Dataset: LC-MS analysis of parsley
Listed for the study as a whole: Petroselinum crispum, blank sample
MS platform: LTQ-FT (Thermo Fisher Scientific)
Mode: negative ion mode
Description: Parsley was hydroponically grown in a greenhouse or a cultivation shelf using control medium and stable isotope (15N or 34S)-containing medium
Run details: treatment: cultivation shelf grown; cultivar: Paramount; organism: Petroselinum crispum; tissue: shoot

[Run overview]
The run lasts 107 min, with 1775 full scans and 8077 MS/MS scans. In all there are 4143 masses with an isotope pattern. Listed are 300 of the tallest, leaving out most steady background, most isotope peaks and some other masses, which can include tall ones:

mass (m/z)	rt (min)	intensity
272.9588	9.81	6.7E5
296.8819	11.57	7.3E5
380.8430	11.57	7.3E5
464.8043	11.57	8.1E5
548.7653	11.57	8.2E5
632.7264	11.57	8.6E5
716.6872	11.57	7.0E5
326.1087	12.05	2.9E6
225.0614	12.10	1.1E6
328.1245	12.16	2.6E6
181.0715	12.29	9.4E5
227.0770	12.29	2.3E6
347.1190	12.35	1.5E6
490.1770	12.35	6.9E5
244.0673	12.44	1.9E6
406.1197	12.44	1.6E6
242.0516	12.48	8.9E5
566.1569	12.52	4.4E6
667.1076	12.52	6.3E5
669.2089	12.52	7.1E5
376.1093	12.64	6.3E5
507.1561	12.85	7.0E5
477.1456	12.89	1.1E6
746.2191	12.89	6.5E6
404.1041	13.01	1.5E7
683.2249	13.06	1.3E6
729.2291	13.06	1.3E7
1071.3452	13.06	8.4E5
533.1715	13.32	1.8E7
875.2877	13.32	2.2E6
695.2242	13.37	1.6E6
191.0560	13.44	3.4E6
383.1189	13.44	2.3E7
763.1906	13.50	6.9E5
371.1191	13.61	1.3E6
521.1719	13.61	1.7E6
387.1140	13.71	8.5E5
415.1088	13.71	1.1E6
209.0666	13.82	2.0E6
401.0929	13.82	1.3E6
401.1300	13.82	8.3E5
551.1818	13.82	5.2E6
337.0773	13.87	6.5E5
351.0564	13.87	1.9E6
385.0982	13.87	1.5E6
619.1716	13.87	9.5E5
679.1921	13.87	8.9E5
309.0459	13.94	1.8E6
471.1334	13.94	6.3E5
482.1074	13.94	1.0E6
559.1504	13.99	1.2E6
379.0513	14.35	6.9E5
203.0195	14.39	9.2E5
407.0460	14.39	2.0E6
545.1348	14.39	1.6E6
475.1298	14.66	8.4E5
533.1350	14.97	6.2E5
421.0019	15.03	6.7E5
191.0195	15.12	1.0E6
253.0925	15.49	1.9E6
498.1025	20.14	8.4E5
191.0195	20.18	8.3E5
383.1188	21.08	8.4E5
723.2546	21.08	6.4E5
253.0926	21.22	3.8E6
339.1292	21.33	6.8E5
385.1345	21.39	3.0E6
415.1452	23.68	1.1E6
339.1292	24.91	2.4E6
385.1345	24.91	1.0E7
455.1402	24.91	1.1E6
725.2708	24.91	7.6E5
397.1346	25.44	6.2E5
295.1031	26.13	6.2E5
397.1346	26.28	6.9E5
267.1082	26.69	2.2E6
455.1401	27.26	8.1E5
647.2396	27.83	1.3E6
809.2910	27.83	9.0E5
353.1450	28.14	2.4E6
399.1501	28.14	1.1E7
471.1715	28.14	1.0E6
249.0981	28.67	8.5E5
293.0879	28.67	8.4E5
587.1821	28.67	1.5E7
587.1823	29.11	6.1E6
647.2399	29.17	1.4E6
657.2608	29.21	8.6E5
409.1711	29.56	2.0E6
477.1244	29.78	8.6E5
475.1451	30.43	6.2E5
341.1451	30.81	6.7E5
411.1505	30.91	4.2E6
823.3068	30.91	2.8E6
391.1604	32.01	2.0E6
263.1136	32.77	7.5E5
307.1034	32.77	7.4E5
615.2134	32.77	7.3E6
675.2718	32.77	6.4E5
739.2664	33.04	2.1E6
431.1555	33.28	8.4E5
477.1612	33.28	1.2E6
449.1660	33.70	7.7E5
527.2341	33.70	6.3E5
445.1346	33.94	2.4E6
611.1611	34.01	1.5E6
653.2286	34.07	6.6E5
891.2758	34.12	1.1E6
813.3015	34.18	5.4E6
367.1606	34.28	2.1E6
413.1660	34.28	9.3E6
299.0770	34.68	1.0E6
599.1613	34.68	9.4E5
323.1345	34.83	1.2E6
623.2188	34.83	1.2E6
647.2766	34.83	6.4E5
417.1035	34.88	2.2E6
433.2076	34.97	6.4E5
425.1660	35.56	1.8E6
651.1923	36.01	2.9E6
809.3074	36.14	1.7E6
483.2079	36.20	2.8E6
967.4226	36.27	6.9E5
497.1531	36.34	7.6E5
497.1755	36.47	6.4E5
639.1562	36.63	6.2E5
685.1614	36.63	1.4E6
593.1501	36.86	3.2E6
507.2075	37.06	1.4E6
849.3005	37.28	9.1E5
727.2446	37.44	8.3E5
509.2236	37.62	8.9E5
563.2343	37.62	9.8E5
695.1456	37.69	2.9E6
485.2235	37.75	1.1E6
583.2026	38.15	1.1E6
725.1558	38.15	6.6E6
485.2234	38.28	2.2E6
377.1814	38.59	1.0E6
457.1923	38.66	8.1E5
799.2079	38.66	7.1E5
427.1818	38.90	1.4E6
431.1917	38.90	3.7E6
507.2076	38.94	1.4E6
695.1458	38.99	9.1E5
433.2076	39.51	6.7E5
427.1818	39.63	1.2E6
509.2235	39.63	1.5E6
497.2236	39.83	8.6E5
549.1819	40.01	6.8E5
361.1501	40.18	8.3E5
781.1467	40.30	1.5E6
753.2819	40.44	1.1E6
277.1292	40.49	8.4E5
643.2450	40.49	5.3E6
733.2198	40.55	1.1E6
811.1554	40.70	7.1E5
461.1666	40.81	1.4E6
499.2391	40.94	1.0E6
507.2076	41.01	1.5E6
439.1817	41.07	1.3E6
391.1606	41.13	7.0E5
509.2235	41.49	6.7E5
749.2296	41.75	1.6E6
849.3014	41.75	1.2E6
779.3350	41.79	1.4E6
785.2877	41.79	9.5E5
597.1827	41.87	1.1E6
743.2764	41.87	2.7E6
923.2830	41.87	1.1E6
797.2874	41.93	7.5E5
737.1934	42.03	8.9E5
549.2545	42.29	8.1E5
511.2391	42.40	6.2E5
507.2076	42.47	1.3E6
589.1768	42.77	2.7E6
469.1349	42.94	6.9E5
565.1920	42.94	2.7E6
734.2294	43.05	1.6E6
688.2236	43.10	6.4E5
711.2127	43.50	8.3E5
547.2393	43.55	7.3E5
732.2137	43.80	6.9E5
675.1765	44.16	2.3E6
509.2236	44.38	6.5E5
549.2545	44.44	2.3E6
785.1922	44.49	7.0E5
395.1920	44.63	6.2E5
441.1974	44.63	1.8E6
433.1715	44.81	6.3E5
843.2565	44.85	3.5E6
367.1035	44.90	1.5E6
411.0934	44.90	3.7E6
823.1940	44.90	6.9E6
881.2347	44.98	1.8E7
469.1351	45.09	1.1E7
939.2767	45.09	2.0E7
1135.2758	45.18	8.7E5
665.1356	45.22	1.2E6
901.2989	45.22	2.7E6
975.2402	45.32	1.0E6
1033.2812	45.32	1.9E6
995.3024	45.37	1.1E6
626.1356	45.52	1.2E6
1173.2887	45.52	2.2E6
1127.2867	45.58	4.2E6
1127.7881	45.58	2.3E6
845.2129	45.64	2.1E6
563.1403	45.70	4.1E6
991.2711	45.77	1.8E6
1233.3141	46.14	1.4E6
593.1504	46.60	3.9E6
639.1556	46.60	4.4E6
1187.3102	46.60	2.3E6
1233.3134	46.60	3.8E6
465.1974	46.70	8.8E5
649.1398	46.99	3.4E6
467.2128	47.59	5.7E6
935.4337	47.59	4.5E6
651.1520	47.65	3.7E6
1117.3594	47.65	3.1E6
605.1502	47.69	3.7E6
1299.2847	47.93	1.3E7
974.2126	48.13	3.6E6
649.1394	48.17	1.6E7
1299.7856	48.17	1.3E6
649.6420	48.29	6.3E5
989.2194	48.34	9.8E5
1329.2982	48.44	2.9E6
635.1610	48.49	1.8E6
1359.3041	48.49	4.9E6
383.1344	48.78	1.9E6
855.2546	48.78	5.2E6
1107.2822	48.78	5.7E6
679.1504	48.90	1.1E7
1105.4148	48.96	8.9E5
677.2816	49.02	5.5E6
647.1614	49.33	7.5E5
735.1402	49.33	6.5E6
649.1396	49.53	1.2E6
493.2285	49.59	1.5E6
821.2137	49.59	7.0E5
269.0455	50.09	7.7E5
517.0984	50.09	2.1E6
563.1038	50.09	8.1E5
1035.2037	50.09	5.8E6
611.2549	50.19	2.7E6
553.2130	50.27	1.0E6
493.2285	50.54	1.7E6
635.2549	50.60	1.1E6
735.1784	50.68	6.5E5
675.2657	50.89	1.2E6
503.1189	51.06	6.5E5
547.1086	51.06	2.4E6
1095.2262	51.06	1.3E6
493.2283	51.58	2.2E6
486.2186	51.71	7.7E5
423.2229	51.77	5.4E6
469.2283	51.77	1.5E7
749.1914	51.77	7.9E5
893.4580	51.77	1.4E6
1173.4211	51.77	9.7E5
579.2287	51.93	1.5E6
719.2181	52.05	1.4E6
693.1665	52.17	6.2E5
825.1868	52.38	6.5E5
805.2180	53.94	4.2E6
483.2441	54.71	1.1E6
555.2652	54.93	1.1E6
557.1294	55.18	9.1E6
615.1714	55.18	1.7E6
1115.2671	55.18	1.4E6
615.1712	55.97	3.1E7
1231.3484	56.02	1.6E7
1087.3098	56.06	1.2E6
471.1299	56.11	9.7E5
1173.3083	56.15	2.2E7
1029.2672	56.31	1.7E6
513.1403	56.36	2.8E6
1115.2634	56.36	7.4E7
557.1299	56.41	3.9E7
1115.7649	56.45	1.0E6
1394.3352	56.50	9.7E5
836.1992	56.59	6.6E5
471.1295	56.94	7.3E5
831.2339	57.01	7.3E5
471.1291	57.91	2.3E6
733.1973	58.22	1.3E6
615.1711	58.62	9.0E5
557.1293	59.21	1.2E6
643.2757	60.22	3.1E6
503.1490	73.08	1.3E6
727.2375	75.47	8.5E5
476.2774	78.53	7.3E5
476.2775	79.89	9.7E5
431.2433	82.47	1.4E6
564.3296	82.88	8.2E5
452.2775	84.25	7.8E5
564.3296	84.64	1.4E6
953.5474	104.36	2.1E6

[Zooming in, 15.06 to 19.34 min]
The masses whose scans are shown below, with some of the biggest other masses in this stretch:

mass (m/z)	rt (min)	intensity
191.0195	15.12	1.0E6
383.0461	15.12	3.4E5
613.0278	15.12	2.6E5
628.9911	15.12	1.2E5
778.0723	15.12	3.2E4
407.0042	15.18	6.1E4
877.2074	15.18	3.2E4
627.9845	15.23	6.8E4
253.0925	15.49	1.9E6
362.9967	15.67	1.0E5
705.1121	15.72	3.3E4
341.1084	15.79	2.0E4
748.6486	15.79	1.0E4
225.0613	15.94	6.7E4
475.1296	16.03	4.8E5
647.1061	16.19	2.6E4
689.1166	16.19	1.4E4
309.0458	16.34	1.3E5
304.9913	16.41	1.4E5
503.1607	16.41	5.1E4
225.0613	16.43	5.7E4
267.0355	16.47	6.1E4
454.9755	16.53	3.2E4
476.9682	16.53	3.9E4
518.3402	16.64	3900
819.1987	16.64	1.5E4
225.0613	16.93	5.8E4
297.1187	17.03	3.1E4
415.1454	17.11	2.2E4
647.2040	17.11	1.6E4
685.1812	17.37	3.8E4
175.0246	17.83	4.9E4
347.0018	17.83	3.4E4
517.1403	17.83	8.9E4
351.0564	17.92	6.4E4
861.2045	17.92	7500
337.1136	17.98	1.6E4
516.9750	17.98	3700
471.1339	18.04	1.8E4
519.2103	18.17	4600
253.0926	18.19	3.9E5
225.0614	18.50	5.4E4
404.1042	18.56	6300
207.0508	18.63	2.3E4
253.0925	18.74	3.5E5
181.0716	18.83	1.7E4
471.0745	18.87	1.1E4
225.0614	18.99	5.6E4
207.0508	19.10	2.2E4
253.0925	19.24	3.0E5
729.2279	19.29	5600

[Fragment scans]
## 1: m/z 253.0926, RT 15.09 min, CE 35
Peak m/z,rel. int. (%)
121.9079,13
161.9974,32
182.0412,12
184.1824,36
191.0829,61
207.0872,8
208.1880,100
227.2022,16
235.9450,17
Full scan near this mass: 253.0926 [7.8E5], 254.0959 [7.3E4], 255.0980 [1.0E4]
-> Best ion formula, uncertain: C9H17O8-. This scan alone may not settle the call. Much of the strong signal is not assigned to this ion.

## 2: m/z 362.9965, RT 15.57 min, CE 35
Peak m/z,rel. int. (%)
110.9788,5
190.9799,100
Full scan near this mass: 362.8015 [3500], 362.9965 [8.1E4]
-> Likely inorganic or metal-containing ion.

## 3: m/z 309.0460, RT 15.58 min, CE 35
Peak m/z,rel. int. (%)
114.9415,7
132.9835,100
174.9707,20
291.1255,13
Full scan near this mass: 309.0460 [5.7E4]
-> Likely inorganic or metal-containing ion.

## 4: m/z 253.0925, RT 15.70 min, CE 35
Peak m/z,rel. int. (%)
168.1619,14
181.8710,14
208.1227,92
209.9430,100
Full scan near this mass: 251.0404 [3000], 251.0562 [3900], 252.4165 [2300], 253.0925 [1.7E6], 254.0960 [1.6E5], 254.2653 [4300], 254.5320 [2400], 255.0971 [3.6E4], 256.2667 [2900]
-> Composition C9H17O8-; not identified further. This scan alone may not settle the call. Much of the strong signal is not assigned to this ion.

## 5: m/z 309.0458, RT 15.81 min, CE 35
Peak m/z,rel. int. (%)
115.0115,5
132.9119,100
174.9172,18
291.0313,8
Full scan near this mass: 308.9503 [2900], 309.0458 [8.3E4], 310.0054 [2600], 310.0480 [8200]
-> Likely inorganic or metal-containing ion.

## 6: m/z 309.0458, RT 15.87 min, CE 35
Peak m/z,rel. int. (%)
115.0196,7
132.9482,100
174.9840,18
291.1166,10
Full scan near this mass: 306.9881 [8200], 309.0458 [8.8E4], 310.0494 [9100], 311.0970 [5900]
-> Likely inorganic or metal-containing ion.

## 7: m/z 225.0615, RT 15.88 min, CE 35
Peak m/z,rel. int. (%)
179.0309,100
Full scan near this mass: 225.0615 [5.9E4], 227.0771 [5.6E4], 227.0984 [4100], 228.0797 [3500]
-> Best ion formula, uncertain: C7H13O8-. Another ion of the same compound would help confirm this. Much of the strong signal is not assigned to this ion.

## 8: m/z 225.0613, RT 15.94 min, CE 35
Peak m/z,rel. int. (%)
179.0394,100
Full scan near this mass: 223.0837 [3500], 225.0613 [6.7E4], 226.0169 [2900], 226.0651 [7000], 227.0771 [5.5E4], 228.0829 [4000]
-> Best ion formula, uncertain: C7H13O8-. Another ion of the same compound would help confirm this. Much of the strong signal is not assigned to this ion.

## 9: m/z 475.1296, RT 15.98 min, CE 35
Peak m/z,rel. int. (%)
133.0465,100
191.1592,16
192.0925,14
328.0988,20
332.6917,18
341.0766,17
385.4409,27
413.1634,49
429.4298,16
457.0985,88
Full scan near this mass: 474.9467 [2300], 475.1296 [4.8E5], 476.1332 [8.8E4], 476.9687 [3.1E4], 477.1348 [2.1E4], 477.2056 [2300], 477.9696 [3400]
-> Ranked ion formulas (unconfirmed): C27H24FN2OS2-, score 0.22.

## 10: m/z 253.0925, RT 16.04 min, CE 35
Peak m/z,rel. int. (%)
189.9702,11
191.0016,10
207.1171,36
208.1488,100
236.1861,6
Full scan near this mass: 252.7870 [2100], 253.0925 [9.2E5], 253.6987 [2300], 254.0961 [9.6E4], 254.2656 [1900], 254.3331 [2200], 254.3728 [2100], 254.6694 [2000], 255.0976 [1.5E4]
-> Best ion formula, uncertain: C9H17O8-. This scan alone may not settle the call. Much of the strong signal is not assigned to this ion.

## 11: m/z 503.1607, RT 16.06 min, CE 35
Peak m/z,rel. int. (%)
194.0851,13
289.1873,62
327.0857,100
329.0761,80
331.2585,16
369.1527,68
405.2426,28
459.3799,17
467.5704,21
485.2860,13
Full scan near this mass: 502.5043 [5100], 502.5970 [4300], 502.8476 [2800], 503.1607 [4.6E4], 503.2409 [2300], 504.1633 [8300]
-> Ranked ion formulas (unconfirmed): C23H27N4O7S-, score 0.12.

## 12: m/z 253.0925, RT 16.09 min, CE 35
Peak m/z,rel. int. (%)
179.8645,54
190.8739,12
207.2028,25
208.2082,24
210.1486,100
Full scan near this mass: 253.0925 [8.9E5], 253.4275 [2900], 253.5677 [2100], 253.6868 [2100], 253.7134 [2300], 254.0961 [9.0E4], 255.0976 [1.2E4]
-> Best ion formula, uncertain: C9H17O8-. This scan alone may not settle the call. Much of the strong signal is not assigned to this ion.

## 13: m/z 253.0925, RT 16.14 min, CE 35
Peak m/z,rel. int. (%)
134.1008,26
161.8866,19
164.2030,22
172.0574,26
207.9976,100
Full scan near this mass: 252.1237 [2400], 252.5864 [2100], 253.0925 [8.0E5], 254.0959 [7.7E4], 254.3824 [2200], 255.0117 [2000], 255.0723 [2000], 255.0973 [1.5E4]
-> Best ion formula, uncertain: C9H17O8-. This scan alone may not settle the call. Much of the strong signal is not assigned to this ion.

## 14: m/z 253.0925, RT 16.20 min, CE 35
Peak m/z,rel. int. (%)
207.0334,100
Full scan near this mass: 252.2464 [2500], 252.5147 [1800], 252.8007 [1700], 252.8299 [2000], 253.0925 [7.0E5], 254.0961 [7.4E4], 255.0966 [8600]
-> Best ion formula, uncertain: C9H17O8-. This scan alone may not settle the call. Much of the strong signal is not assigned to this ion.

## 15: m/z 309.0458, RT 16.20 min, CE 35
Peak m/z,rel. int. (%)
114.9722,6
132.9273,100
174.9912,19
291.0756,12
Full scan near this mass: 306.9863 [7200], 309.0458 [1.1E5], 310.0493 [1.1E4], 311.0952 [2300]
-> Likely inorganic or metal-containing ion. This scan alone may not settle the call.

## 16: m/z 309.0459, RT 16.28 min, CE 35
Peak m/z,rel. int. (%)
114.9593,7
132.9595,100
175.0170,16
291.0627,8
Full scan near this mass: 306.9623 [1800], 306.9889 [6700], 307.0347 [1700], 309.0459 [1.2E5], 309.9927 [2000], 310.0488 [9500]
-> Likely inorganic or metal-containing ion. This scan alone may not settle the call.

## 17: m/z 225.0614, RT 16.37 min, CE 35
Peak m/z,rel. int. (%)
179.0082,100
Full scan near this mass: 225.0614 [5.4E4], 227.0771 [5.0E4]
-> Best ion formula, uncertain: C7H13O8-. This scan alone may not settle the call. Much of the strong signal is not assigned to this ion.

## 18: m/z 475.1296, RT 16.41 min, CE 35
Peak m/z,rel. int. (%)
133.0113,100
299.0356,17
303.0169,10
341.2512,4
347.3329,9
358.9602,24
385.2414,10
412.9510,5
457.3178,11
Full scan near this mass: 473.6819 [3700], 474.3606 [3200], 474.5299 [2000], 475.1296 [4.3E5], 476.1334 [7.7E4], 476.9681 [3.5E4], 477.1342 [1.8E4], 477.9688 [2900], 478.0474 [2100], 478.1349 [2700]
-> Ranked ion formulas (unconfirmed): C21H23N4O7S-, score 0.10.

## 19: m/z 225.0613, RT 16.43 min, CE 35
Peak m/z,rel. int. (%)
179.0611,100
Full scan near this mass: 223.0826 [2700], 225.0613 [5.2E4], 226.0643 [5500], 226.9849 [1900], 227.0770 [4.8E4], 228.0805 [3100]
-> Best ion formula, uncertain: C7H13O8-. Much of the strong signal is not assigned to this ion.

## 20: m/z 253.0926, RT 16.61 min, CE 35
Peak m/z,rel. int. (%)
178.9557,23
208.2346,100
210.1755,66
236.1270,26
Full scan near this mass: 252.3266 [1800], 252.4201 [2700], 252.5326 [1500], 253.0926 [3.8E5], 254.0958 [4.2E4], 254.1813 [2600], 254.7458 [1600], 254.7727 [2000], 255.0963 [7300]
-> Best ion formula, uncertain: C9H17O8-. This scan alone may not settle the call. Much of the strong signal is not assigned to this ion.

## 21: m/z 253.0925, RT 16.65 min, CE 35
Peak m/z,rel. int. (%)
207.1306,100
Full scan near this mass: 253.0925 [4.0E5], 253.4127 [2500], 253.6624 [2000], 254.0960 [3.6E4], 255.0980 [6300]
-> Best ion formula, uncertain: C9H17O8-. This scan alone may not settle the call. Much of the strong signal is not assigned to this ion.

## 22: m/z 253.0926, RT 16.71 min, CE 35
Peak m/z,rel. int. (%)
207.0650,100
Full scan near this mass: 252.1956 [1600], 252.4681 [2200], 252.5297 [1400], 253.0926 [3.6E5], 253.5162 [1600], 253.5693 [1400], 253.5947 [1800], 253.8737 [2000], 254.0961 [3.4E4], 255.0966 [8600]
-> Best ion formula, uncertain: C9H17O8-. This scan alone may not settle the call. Much of the strong signal is not assigned to this ion.

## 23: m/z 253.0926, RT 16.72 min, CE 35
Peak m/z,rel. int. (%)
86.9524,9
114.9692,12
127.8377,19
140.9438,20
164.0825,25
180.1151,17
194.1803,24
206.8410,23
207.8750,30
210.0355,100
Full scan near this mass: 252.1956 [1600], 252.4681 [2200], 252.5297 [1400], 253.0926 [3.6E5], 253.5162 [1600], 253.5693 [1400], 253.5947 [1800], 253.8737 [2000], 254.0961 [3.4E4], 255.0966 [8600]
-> Best ion formula, uncertain: C9H17O8-. Much of the strong signal is not assigned to this ion.

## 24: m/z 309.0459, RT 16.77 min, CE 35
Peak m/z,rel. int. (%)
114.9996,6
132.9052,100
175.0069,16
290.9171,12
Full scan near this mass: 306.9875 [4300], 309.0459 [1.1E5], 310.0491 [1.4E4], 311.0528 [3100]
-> Likely inorganic or metal-containing ion. This scan alone may not settle the call.

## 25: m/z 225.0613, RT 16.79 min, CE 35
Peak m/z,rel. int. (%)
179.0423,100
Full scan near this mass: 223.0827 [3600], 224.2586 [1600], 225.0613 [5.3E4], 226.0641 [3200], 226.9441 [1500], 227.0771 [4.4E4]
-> Best ion formula, uncertain: C7H13O8-. Another ion of the same compound would help confirm this. Much of the strong signal is not assigned to this ion.

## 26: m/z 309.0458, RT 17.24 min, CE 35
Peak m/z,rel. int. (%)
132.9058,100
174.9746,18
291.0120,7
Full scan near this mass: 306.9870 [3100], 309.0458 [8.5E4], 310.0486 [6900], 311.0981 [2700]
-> Likely inorganic or metal-containing ion.

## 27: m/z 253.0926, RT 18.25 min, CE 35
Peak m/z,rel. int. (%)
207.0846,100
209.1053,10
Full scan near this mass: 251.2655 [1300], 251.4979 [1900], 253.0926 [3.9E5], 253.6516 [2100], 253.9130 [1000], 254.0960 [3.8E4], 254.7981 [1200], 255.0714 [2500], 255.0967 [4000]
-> Best ion formula, uncertain: C9H17O8-.

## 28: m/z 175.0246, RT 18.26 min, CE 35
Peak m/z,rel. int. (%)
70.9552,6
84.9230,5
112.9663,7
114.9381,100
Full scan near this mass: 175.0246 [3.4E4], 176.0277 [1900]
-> Composition C6H7O6-; not identified further. This scan alone may not settle the call. Much of the strong signal is not assigned to this ion.

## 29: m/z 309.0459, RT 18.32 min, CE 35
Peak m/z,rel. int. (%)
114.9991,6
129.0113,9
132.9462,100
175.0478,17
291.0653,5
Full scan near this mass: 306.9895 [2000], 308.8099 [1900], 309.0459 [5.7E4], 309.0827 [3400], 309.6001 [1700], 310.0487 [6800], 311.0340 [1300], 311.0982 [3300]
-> Likely inorganic or metal-containing ion. This scan alone may not settle the call.

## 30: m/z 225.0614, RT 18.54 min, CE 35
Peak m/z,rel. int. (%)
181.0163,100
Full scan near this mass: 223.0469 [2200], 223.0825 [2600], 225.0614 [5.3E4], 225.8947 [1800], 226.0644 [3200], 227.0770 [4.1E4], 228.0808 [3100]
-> Best ion formula, uncertain: C7H13O8-. Another ion of the same compound would help confirm this. Much of the strong signal is not assigned to this ion.

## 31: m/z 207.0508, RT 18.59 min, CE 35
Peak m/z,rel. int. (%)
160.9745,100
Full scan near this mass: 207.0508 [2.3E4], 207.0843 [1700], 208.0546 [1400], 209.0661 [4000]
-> Composition C7H11O7-; not identified further. This scan alone may not settle the call. Much of the strong signal is not assigned to this ion.

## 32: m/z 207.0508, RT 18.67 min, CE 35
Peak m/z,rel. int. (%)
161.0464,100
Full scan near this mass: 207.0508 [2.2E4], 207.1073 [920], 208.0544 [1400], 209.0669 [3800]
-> Composition C7H11O7-; not identified further.
Peaks: 161.0464 C6H9O5- (loss of CH2O2)

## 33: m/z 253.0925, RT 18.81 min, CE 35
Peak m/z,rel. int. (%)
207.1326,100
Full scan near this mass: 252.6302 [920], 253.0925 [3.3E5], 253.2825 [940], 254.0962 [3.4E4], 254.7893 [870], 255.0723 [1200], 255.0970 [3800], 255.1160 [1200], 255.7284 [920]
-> Best ion formula, uncertain: C9H17O8-. Much of the strong signal is not assigned to this ion.

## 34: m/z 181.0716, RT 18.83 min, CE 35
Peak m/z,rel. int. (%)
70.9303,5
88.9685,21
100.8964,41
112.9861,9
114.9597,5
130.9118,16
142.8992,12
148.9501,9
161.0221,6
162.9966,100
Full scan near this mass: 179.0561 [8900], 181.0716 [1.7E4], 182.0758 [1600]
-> Composition C6H13O6-; not identified further. This scan alone may not settle the call. Much of the strong signal is not assigned to this ion.

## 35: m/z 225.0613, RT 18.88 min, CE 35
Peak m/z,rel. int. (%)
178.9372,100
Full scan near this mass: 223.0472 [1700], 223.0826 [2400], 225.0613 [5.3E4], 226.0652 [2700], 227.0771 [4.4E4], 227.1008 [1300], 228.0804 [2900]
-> Composition C7H13O8-; not identified further. This scan alone may not settle the call. Much of the strong signal is not assigned to this ion.

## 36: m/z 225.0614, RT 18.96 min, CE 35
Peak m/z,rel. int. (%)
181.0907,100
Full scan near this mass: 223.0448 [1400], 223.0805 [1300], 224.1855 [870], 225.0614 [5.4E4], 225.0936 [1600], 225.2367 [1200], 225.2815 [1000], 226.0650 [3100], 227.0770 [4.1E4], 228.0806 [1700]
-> Composition C7H13O8-; not identified further. This scan alone may not settle the call. Much of the strong signal is not assigned to this ion.

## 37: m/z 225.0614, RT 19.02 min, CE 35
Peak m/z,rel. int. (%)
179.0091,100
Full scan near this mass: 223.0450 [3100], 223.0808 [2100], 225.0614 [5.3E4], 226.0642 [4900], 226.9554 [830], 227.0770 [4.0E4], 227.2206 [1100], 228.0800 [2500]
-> Best ion formula, uncertain: C7H13O8-. Much of the strong signal is not assigned to this ion.

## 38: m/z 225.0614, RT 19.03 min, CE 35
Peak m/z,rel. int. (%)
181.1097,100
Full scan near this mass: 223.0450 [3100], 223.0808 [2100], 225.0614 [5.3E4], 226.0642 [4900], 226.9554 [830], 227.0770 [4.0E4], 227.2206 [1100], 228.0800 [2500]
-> Best ion formula, uncertain: C7H13O8-. This scan alone may not settle the call. Much of the strong signal is not assigned to this ion.

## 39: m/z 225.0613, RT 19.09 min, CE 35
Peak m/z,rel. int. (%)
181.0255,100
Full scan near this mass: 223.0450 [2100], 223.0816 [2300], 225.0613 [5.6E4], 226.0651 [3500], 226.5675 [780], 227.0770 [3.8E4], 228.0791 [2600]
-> Best ion formula, uncertain: C7H13O8-. This scan alone may not settle the call. Much of the strong signal is not assigned to this ion.

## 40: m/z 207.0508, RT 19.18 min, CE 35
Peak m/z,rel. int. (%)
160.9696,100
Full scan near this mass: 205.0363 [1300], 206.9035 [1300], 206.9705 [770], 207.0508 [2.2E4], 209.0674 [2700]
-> Composition C7H11O7-; not identified further. This scan alone may not settle the call. Much of the strong signal is not assigned to this ion.

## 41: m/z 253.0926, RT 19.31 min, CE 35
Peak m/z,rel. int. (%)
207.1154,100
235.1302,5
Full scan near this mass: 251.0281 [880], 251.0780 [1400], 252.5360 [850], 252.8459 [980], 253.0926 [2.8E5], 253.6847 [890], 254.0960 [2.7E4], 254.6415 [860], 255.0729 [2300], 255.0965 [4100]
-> Composition C9H17O8-; not identified further. This scan alone may not settle the call. Much of the strong signal is not assigned to this ion.

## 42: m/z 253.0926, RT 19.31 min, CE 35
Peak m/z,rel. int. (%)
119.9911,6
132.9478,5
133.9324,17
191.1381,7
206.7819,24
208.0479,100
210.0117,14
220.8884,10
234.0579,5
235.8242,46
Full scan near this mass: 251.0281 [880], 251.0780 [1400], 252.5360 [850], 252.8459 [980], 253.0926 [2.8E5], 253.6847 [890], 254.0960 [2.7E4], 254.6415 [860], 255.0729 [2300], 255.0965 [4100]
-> Composition C9H17O8-; not identified further. This scan alone may not settle the call. Much of the strong signal is not assigned to this ion.

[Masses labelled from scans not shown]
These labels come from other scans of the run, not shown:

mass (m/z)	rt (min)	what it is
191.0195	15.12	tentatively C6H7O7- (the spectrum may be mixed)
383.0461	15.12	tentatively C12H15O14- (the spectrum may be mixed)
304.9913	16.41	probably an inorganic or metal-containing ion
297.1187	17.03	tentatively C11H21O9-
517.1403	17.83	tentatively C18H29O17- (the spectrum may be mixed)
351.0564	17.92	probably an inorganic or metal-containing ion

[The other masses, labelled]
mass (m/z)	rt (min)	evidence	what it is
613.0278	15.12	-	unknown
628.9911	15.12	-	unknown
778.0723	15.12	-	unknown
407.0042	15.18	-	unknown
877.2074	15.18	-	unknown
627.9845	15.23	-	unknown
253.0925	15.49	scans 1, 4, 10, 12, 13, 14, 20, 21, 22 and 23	tentatively C9H17O8- (the spectrum may be mixed)
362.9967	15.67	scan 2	probably an inorganic or metal-containing ion
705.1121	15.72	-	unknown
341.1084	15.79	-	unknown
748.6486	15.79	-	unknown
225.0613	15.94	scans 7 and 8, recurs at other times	tentatively C7H13O8- (the spectrum may be mixed) (perhaps background, or a peak's tail)
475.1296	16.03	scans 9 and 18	unknown
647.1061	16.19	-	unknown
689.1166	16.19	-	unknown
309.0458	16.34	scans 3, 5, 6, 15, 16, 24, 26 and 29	probably an inorganic or metal-containing ion
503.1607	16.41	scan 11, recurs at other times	unknown (perhaps background, or a peak's tail)
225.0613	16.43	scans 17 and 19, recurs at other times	tentatively C7H13O8- (the spectrum may be mixed) (perhaps background, or a peak's tail)
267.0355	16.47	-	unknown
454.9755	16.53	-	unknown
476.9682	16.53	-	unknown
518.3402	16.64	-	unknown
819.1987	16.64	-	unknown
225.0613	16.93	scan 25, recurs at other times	tentatively C7H13O8- (the spectrum may be mixed) (perhaps background, or a peak's tail)
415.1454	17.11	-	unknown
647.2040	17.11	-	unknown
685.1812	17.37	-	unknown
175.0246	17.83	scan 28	probably C6H7O6- (the spectrum may be mixed)
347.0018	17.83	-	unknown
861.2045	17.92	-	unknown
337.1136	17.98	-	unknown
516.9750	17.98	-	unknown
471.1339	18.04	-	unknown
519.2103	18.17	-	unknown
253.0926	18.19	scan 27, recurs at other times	tentatively C9H17O8- (perhaps background, or a peak's tail)
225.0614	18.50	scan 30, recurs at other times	tentatively C7H13O8- (the spectrum may be mixed) (perhaps background, or a peak's tail)
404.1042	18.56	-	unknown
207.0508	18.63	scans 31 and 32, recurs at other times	probably C7H11O7- (the spectrum may be mixed) (perhaps background, or a peak's tail)
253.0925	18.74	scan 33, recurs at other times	tentatively C9H17O8- (the spectrum may be mixed) (perhaps background, or a peak's tail)
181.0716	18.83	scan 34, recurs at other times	probably C6H13O6- (the spectrum may be mixed) (perhaps background, or a peak's tail)
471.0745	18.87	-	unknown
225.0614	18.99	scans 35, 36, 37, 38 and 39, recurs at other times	probably C7H13O8- (the spectrum may be mixed) (perhaps background, or a peak's tail)
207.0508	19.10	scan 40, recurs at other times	probably C7H11O7- (the spectrum may be mixed) (perhaps background, or a peak's tail)
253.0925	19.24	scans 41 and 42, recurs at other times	probably C9H17O8- (the spectrum may be mixed) (perhaps background, or a peak's tail)
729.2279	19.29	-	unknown